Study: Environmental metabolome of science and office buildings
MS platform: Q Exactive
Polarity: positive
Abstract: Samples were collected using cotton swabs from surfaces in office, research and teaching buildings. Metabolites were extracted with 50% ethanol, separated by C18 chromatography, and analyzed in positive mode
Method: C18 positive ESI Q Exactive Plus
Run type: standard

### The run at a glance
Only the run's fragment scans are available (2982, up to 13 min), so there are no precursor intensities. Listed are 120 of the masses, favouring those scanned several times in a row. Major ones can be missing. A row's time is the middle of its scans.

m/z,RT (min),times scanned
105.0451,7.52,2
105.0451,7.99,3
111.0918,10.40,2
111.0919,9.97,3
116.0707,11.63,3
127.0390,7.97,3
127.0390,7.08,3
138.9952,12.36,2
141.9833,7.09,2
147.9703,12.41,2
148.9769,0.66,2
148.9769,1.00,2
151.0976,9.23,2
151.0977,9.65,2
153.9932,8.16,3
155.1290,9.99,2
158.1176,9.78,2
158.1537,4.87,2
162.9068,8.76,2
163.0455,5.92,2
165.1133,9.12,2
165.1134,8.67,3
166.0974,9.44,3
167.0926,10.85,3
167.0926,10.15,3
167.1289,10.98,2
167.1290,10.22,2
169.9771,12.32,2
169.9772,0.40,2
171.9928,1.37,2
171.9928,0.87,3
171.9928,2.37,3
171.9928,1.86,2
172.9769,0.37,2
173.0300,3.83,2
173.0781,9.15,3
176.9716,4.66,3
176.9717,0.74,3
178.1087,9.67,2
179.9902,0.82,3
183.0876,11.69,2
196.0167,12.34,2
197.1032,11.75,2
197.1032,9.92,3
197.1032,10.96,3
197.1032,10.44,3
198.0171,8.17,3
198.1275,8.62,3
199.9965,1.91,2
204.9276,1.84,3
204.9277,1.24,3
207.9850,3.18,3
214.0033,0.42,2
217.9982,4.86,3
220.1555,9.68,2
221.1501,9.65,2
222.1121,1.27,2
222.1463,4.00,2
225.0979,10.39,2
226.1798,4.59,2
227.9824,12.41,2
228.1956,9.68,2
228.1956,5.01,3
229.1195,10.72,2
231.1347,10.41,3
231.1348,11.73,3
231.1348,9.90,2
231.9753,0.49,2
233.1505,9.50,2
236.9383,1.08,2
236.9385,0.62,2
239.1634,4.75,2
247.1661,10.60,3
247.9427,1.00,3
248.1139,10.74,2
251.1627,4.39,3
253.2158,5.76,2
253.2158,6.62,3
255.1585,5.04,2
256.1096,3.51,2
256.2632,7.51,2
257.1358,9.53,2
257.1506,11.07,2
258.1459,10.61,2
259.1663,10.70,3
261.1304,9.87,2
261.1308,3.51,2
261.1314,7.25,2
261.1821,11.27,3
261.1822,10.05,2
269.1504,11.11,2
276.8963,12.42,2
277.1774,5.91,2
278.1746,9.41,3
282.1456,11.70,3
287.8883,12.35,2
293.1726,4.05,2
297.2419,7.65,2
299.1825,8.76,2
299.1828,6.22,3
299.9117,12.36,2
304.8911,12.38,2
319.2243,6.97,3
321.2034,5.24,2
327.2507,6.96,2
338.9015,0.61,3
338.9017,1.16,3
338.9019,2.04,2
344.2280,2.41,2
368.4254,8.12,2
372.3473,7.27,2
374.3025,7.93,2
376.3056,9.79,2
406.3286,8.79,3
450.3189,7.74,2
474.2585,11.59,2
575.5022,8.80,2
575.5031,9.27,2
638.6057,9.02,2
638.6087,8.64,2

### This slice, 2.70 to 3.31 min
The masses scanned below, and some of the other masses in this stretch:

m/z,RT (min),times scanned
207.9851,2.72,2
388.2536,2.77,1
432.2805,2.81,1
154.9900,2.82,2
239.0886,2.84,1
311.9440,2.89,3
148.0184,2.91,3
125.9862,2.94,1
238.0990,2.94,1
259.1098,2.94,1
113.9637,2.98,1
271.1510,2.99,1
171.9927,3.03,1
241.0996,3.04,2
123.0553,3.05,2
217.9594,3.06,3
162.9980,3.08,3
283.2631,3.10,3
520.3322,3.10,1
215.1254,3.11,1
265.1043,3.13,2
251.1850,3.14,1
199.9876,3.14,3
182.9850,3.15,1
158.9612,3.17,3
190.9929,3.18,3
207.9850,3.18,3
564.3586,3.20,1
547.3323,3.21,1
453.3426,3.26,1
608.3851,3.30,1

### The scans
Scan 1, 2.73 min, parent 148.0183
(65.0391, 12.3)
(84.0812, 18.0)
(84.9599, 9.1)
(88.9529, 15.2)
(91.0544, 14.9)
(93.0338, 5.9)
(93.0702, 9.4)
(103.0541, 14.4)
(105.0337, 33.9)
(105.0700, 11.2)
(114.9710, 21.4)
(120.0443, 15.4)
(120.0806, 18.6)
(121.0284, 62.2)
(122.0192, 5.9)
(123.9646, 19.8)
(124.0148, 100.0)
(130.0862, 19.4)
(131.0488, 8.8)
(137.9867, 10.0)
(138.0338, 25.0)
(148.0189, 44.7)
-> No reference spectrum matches. No confident formula. By mass alone: 65.0391 C5H5+.

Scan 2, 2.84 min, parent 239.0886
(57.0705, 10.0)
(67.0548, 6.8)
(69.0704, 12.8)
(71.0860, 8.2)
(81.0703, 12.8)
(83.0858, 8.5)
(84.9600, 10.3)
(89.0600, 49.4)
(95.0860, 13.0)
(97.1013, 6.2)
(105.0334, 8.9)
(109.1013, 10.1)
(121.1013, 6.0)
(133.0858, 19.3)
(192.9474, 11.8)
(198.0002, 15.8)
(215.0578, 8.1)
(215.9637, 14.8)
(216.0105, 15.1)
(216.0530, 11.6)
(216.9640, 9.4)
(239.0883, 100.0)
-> Ion C10H16NaO5+, likely [M+Na]+ of C10H16O5; structure open. A better scan would help confirm this. Estimated probability 0.87.
Fragment ions:
57.0705 = C4H9+
67.0548 = C5H7+
69.0704 = C5H9+
71.0860 = C5H11+
81.0703 = C6H9+
83.0858 = C6H11+
89.0600 = C4H9O2+
95.0860 = C7H11+
97.1013 = C7H13+
105.0334 = C7H5O+
109.1013 = C8H13+
121.1013 = C9H13+
133.0858 = C6H13O3+
239.0883 = precursor

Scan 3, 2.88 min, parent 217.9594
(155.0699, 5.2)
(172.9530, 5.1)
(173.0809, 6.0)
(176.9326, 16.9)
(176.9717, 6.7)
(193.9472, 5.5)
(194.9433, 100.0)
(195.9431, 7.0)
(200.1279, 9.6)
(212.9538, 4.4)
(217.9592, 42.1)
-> Reads as inorganic or metal-containing ion. Estimated probability 0.80.

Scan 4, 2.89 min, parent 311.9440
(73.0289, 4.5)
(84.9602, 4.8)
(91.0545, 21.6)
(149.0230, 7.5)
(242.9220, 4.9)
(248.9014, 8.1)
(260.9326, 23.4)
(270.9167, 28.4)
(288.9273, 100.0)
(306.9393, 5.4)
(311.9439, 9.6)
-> Reads as inorganic or metal-containing ion. Estimated probability 0.80.

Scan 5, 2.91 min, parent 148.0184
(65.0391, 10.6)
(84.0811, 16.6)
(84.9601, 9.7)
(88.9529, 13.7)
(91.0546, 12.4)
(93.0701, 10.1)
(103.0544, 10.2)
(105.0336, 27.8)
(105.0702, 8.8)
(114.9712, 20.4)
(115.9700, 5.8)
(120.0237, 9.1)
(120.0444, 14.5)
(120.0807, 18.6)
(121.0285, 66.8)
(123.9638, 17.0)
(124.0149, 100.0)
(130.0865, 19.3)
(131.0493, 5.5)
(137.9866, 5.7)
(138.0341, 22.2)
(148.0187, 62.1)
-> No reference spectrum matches. No confident formula. By mass alone: 65.0391 C5H5+.

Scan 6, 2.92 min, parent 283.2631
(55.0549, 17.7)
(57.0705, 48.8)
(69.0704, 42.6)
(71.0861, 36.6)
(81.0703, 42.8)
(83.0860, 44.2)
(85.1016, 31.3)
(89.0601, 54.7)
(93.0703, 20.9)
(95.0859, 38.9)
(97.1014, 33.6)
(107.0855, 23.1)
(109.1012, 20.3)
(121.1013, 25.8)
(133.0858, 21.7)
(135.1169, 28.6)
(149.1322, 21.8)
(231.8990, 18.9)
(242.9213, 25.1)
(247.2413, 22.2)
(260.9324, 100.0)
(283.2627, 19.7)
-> The ion is C18H35O2+. Estimated probability 1.00. Likely class: Fatty Acyls.
Fragment ions:
55.0549 = C4H7+
57.0705 = C4H9+
69.0704 = C5H9+
71.0861 = C5H11+
81.0703 = C6H9+
83.0860 = C6H11+
85.1016 = C6H13+
93.0703 = C7H9+
95.0859 = C7H11+
97.1014 = C7H13+
107.0855 = C8H11+
109.1012 = C8H13+
121.1013 = C9H13+
135.1169 = C10H15+
149.1322 = C11H17+
247.2413 = C18H31+ loss of 2 H2O
283.2627 = precursor

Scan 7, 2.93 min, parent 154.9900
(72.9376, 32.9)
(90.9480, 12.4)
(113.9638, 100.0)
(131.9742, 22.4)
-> Reads as inorganic or metal-containing ion. Estimated probability 0.80.

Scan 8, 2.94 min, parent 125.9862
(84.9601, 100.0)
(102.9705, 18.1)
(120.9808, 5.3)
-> Reads as calcium adduct ion (CaC3H4NO2+). Estimated probability 0.65.

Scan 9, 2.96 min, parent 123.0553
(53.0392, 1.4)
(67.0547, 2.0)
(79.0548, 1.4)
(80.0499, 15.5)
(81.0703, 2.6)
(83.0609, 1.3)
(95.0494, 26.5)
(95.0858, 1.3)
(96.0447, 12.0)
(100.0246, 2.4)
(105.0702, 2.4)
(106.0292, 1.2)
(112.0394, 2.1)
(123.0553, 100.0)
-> The ion is C6H7N2O+. Estimated probability 1.00. Likely class: Pyridines and derivatives.
Fragment ions:
53.0392 = C4H5+ loss of C2H2N2O
67.0547 = C5H7+ loss of CN2O
80.0499 = C5H6N+ loss of HNCO
96.0447 = C5H6NO+ loss of HCN
106.0292 = C6H4NO+ loss of NH3
123.0553 = precursor

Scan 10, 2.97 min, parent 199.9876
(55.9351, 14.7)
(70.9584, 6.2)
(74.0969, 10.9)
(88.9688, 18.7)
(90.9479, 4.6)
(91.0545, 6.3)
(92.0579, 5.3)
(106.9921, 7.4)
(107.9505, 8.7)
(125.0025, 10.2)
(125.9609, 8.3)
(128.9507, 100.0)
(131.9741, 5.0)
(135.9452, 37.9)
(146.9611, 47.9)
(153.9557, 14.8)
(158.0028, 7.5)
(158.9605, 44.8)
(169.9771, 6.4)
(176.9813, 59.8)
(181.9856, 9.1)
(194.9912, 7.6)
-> Reads as inorganic or metal-containing ion. Estimated probability 0.80.

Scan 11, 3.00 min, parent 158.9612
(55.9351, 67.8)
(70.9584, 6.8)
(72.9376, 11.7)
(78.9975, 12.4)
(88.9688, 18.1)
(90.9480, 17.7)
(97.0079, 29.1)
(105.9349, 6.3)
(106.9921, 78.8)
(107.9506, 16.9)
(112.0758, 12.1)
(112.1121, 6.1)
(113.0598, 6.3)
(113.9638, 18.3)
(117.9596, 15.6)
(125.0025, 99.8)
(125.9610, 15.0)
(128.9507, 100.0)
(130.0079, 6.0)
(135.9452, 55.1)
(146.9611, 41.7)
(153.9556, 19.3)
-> Reads as inorganic or metal-containing ion. Estimated probability 0.80.

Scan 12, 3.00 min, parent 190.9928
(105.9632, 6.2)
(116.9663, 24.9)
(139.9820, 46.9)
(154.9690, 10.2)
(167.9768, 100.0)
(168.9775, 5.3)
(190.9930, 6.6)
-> Reads as inorganic or metal-containing ion. Estimated probability 0.80.

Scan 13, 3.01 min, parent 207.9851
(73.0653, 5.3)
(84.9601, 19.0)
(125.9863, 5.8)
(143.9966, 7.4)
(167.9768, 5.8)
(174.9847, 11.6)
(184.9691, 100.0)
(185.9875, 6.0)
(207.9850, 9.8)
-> Reads as inorganic or metal-containing ion. Estimated probability 0.80.

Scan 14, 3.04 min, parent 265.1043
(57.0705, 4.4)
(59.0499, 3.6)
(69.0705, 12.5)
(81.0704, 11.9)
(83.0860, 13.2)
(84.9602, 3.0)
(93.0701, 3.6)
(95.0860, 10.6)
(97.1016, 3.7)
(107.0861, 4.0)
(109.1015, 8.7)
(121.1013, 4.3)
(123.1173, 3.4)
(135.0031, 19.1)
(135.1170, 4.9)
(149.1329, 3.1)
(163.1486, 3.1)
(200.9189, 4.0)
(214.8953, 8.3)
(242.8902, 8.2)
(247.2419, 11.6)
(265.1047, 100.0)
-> Ion C12H18NaO5+, likely [M+Na]+ of C12H18O5; structure open. This ion alone may not settle the call. Estimated probability 0.77.
Fragment ions:
57.0705 = C4H9+
59.0499 = C3H7O+
69.0705 = C5H9+
81.0704 = C6H9+
83.0860 = C6H11+
93.0701 = C7H9+
95.0860 = C7H11+
97.1016 = C7H13+
107.0861 = C8H11+
109.1015 = C8H13+
121.1013 = C9H13+
123.1173 = C9H15+
135.1170 = C10H15+
265.1047 = precursor

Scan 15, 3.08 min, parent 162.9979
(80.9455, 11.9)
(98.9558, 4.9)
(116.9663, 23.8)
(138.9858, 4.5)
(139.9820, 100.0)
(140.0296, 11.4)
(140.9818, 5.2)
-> Reads as inorganic or metal-containing ion. Estimated probability 0.80.

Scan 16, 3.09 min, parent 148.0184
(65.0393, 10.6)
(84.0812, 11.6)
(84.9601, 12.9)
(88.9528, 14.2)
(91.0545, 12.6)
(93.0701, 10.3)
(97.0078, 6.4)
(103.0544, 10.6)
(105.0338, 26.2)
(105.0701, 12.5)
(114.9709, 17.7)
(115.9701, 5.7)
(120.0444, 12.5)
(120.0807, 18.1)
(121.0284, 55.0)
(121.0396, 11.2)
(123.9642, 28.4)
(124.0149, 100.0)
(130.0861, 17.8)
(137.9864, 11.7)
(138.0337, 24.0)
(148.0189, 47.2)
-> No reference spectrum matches. No confident formula. By mass alone: 65.0393 C5H5+.

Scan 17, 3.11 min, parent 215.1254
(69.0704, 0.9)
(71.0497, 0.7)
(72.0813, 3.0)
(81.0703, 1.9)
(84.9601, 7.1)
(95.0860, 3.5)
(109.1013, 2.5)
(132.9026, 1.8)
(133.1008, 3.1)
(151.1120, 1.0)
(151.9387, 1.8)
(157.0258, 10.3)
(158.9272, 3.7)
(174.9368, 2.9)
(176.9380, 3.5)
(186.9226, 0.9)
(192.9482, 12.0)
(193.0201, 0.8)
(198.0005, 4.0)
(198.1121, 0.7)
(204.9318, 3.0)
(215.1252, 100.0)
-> Ion formula probably C9H20NaO4+. The call may need more than this one scan.

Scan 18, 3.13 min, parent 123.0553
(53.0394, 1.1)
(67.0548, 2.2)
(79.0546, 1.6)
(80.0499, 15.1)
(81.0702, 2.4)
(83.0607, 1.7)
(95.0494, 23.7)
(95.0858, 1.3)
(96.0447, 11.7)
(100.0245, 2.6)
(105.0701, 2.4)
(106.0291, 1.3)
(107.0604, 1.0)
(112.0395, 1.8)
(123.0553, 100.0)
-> The ion is C6H7N2O+.

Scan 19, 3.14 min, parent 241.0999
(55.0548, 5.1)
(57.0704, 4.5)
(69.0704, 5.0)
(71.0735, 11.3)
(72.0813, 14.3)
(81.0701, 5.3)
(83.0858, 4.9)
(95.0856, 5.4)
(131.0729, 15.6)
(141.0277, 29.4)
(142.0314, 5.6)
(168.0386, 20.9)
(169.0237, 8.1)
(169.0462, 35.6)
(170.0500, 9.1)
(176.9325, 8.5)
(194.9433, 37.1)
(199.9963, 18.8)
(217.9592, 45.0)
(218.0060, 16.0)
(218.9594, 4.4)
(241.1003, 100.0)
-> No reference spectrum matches. No confident formula. By mass alone: 95.0856 C7H11+, 83.0858 C6H11+, 81.0701 C6H9+, 72.0813 C4H10N+, 69.0704 C5H9+, 57.0704 C4H9+, 55.0548 C4H7+.

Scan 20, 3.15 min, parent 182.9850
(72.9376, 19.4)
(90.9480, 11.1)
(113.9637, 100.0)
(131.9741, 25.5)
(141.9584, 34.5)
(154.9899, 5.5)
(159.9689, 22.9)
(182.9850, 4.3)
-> Reads as inorganic or metal-containing ion. Estimated probability 0.80.

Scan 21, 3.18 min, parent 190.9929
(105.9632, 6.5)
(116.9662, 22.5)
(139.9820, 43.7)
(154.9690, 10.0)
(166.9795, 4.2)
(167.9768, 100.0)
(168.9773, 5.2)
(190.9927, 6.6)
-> Reads as inorganic or metal-containing ion. Estimated probability 0.80.

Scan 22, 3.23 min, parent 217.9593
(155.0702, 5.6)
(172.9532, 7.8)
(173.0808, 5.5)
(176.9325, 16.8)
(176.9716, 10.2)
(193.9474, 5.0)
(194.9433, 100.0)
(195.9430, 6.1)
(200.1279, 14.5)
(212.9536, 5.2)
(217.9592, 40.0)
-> Reads as inorganic or metal-containing ion. Estimated probability 0.80.

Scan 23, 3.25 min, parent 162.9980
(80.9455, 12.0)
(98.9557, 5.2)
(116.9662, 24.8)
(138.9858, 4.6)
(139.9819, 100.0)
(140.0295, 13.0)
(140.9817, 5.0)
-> Reads as inorganic or metal-containing ion. Estimated probability 0.80.

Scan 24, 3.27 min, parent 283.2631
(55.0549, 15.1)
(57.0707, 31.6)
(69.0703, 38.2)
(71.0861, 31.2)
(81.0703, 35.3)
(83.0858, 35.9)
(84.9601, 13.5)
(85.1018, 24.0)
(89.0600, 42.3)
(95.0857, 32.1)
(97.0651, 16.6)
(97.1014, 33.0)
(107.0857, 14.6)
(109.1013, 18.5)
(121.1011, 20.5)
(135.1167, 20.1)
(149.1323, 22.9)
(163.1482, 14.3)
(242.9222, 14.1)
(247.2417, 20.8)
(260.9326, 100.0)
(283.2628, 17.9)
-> The ion is C18H35O2+. Estimated probability 1.00. Likely class: Fatty Acyls.
Fragment ions:
55.0549 = C4H7+
57.0707 = C4H9+
69.0703 = C5H9+
71.0861 = C5H11+
81.0703 = C6H9+
83.0858 = C6H11+
85.1018 = C6H13+
95.0857 = C7H11+
97.0651 = C6H9O+
97.1014 = C7H13+
107.0857 = C8H11+
109.1013 = C8H13+
121.1011 = C9H13+
135.1167 = C10H15+
149.1323 = C11H17+
247.2417 = C18H31+ loss of 2 H2O
283.2628 = precursor

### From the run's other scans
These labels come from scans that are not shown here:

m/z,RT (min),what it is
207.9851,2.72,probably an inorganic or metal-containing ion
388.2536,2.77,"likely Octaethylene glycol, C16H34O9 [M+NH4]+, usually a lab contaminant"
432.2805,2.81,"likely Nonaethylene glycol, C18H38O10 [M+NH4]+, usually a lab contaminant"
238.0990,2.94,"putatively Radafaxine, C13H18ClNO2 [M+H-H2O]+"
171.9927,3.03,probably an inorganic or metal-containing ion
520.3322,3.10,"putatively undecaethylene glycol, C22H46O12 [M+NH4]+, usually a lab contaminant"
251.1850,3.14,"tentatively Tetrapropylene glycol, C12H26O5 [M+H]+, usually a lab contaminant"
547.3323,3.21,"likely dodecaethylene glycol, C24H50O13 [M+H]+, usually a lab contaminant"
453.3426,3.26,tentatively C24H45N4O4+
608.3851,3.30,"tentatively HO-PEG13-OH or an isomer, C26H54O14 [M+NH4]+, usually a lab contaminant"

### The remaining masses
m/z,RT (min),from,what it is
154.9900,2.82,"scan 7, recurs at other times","probably an inorganic or metal-containing ion (perhaps background, or a peak's tail)"
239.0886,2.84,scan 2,probably C10H16O5 [M+Na]+
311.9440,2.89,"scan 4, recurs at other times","probably an inorganic or metal-containing ion (perhaps background, or a peak's tail)"
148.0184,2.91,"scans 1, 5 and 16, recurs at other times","unassigned (perhaps background, or a peak's tail)"
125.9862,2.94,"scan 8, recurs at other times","probably a calcium adduct ion (perhaps background, or a peak's tail)"
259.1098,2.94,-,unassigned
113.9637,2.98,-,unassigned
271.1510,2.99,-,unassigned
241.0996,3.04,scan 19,unassigned
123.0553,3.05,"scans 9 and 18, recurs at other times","C6H7N2O+ (perhaps background, or a peak's tail)"
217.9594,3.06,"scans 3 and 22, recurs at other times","probably an inorganic or metal-containing ion (perhaps background, or a peak's tail)"
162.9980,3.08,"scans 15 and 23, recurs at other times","probably an inorganic or metal-containing ion (perhaps background, or a peak's tail)"
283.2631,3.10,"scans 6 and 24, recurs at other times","C18H35O2+ (perhaps background, or a peak's tail)"
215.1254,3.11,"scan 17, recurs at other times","tentatively C9H20NaO4+ (perhaps background, or a peak's tail)"
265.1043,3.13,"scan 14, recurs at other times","probably C12H18O5 [M+Na]+ (perhaps background, or a peak's tail)"
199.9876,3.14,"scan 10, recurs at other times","probably an inorganic or metal-containing ion (perhaps background, or a peak's tail)"
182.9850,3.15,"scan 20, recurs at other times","probably an inorganic or metal-containing ion (perhaps background, or a peak's tail)"
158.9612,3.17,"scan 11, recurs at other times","probably an inorganic or metal-containing ion (perhaps background, or a peak's tail)"
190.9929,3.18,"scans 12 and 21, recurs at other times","probably an inorganic or metal-containing ion (perhaps background, or a peak's tail)"
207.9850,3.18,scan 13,probably an inorganic or metal-containing ion
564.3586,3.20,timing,"probably [M+NH4]+ of the molecule that gives 547.3323 (likely dodecaethylene glycol), usually a lab contaminant"

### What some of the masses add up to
- At 3.21 min, 2 masses probably come from one molecule, likely dodecaethylene glycol (C24H50O13), usually a lab contaminant: 547.3323 [M+H]+ and 564.3586 [M+NH4]+.